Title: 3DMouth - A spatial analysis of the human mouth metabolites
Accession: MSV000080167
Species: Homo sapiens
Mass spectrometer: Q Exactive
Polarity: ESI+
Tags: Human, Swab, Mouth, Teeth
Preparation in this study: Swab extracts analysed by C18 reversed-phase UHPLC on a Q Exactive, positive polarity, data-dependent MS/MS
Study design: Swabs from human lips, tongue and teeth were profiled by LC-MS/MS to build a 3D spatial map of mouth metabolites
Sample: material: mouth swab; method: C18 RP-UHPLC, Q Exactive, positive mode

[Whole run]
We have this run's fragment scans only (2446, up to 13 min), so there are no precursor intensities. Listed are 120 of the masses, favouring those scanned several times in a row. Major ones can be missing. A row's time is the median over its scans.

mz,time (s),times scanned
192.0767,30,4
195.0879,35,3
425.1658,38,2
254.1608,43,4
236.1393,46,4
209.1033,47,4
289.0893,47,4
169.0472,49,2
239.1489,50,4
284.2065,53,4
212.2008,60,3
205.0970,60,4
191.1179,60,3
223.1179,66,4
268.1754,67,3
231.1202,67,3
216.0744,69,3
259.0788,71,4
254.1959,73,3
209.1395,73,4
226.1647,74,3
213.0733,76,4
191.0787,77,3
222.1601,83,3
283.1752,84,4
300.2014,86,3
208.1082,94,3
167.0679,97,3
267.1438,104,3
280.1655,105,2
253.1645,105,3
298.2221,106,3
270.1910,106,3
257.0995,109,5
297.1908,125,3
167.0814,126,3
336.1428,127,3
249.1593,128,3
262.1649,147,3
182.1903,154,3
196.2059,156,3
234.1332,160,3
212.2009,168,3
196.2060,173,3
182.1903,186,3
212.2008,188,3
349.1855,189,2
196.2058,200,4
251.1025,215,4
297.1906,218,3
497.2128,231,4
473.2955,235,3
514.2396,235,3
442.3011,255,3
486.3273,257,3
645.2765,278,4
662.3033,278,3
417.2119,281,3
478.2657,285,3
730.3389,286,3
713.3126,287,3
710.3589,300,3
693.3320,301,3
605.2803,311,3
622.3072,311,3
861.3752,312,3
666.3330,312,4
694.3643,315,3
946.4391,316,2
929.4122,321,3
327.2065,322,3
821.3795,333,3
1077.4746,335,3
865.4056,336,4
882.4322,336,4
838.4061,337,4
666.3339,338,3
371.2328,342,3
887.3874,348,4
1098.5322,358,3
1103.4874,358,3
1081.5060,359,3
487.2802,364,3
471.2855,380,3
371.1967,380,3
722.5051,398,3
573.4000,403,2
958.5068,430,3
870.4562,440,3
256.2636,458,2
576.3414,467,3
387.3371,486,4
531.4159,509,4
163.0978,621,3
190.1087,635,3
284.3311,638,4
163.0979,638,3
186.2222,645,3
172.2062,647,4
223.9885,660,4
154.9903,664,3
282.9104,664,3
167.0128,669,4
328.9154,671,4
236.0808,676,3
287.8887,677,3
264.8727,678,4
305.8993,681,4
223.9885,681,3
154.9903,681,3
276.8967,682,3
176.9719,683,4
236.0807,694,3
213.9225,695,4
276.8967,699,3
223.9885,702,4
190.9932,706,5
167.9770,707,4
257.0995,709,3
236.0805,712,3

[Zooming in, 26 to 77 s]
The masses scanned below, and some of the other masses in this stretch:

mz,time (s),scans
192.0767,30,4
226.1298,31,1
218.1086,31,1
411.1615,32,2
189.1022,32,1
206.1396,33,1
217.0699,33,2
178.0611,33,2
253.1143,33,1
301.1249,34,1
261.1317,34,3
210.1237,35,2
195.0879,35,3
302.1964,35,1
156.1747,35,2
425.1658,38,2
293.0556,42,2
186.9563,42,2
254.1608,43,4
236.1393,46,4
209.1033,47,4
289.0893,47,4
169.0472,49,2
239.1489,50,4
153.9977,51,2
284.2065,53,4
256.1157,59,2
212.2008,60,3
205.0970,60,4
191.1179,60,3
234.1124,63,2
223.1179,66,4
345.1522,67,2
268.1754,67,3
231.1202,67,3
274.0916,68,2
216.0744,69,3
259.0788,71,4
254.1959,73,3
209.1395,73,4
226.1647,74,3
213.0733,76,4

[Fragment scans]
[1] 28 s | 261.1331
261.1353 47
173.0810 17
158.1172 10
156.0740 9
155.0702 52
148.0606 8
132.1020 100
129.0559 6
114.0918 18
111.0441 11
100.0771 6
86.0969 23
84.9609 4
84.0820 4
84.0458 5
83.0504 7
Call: Low-mass fragments fit 100.0771 C5H10NO+, 86.0969 C5H12N+.

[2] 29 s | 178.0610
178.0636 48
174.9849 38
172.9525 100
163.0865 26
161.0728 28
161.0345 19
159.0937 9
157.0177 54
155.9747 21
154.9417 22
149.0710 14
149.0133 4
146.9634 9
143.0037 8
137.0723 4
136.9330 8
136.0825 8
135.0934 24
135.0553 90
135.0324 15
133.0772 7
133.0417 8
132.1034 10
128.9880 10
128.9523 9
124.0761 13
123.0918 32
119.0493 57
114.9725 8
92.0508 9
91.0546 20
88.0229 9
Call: Precursor loses NH3 to 161.0345, HNCO to 135.0553. Likely formula C8H7N3O2 ([M+H]+, ion C8H8N3O2+).

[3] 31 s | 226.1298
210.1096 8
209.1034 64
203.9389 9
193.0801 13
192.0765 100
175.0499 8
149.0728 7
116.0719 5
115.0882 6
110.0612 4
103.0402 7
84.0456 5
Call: Precursor loses NH3 to 209.1034. Ion formula probably C9H16N5O2+. Much of the strong signal is not assigned to this ion.

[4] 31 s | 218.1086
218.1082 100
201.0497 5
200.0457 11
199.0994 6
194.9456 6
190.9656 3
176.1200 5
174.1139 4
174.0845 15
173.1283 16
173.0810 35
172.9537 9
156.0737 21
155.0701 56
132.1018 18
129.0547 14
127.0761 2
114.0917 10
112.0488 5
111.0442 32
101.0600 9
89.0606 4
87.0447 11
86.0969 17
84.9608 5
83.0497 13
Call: Unassigned.

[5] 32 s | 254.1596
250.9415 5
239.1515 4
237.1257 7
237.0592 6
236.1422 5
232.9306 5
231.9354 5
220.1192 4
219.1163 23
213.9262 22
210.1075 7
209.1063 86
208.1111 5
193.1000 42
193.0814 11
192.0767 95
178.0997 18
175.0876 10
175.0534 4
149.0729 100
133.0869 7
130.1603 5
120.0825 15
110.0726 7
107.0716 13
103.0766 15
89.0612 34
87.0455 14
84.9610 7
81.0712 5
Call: Low-mass fragments fit 89.0612 C4H9O2+.

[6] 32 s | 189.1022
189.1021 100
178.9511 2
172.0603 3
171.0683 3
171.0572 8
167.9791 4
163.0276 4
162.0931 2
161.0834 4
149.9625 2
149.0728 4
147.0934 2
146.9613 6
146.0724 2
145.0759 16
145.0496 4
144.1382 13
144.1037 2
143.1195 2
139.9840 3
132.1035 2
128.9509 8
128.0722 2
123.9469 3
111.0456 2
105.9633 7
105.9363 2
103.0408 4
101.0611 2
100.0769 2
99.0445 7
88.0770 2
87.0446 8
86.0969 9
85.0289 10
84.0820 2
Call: Precursor loses HCN to 162.0931. Likely formula C11H12N2O ([M+H]+, ion C11H13N2O+).

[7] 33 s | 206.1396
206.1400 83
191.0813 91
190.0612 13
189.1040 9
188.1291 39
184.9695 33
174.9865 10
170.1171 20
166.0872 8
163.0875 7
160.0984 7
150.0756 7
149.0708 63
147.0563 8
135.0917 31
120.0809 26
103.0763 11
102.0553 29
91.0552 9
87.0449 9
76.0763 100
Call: Precursor loses H2O to 188.1291. Tentatively Dexpanthenol, CC(C)(CO)C(O)C(=O)NCCCO or a related isomer (C9H19NO4, [M+H]+).

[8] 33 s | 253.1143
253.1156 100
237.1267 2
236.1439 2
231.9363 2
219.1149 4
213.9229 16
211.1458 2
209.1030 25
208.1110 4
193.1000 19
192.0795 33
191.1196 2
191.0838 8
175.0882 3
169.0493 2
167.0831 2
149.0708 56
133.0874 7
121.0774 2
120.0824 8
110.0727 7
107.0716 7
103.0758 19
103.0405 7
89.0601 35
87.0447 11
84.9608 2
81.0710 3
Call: Low-mass fragments fit 89.0601 C4H9O2+, 87.0447 C4H7O2+.

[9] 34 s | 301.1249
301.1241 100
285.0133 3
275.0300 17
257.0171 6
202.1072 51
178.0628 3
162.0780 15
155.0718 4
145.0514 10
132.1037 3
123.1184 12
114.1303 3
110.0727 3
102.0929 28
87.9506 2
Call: Low-mass fragments fit 132.1037 C6H14NO2+, 123.1184 C9H15+, 102.0929 C5H12NO+.

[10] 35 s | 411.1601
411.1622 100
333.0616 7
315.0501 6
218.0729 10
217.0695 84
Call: Likely formula C18H28O9 ([M+Na]+, ion C18H28NaO9+). This ion alone may not settle the call.

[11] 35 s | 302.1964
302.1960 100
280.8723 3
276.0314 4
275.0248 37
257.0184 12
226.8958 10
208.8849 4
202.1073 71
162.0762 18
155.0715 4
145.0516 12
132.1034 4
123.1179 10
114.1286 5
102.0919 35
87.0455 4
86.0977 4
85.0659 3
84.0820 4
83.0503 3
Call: Tentatively CC1(C)CC(O)CC(C)(C)N1CCOC(=O)CCC(=O)O (C15H27NO5, [M+H]+).
Candidates for C15H27NO5 [M+H]+, with the chance of each:
  CC1(C)CC(O)CC(C)(C)N1CCOC(=O)CCC(=O)O, p=0.51
  none of these, p=0.49

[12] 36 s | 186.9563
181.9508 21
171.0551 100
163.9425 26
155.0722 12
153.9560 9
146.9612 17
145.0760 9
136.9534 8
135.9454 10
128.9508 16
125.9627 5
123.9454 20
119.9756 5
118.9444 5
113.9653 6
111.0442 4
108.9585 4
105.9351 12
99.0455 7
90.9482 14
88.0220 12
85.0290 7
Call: Reads as inorganic or metal-containing ion.

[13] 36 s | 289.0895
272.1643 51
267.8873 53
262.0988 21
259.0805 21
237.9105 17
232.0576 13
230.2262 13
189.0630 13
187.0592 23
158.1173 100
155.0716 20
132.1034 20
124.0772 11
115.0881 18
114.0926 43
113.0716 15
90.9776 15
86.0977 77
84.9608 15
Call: Precursor loses CH2O to 259.0805. Low-mass fragments fit 132.1034 C6H14NO2+, 124.0772 C7H10NO+, 115.0881 C5H11N2O+, 113.0716 C5H9N2O+, 86.0977 C5H12N+.

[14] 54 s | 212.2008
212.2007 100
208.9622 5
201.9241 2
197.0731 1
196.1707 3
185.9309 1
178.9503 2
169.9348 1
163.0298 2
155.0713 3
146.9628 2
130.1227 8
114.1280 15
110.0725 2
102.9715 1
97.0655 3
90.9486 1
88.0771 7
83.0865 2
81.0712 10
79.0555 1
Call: Likely formula C13H25NO ([M+H]+, ion C13H26NO+). This scan alone may not settle the call.

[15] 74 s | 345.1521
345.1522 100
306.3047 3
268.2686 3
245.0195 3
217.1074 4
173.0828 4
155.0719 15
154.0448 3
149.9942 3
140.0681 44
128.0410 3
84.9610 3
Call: Ion formula probably C14H26NaO8+. This ion alone may not settle the call.

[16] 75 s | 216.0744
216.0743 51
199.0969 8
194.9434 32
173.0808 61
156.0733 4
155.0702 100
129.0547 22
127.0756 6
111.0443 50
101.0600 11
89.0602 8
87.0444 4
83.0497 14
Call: Ion formula probably C9H11N3NaO2+. This ion alone may not settle the call.

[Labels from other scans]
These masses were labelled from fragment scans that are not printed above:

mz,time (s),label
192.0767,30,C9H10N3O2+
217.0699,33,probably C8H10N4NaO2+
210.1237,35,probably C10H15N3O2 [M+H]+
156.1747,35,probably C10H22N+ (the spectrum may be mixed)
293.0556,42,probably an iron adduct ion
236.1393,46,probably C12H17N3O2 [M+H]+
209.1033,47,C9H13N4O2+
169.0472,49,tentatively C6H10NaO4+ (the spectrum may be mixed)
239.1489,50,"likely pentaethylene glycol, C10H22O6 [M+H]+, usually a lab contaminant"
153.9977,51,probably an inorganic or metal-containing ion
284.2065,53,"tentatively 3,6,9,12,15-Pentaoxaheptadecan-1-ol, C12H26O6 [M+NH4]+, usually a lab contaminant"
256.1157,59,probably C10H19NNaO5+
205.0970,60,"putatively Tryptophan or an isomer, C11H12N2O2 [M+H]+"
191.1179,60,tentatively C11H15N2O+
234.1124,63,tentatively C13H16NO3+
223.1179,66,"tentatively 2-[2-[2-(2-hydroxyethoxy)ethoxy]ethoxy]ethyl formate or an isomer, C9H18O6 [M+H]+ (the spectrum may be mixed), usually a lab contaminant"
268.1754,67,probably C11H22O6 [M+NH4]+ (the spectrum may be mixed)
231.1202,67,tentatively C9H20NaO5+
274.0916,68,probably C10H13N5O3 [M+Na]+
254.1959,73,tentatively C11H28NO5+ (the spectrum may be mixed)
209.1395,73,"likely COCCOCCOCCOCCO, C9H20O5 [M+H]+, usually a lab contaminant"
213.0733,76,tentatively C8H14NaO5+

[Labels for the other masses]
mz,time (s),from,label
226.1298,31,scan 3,tentatively C9H16N5O2+ (the spectrum may be mixed)
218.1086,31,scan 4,unlabelled
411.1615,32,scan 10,probably C18H28O9 [M+Na]+
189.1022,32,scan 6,probably C11H12N2O [M+H]+
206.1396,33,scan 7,"tentatively Dexpanthenol or an isomer, C9H19NO4 [M+H]+"
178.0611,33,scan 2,probably C8H7N3O2 [M+H]+
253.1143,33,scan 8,unlabelled
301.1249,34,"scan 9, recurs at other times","unlabelled (perhaps background, or a peak's tail)"
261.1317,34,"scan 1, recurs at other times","unlabelled (perhaps background, or a peak's tail)"
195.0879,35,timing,probably [M+NH4]+ of the molecule that gives 178.0611 (C8H7N3O2)
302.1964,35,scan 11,"tentatively CC1(C)CC(O)CC(C)(C)N1CCOC(=O)CCC(=O)O, C15H27NO5 [M+H]+, usually a lab contaminant"
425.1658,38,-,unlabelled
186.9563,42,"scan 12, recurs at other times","probably an inorganic or metal-containing ion (perhaps background, or a peak's tail)"
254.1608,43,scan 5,unlabelled
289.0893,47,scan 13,unlabelled
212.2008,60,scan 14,probably C13H25NO [M+H]+
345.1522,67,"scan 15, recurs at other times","tentatively C14H26NaO8+ (perhaps background, or a peak's tail)"
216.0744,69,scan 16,tentatively C9H11N3NaO2+
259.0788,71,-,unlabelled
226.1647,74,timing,"probably [M+NH4]+ of the molecule that gives 209.1395 (likely COCCOCCOCCOCCO), usually a lab contaminant"

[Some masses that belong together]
- At 33 s, 2 masses probably come from one molecule, C8H7N3O2: 178.0611 [M+H]+ and 195.0879 [M+NH4]+.
- At 73 s, 2 masses probably come from one molecule, likely COCCOCCOCCOCCO (C9H20O5), usually a lab contaminant: 209.1395 [M+H]+ and 226.1647 [M+NH4]+.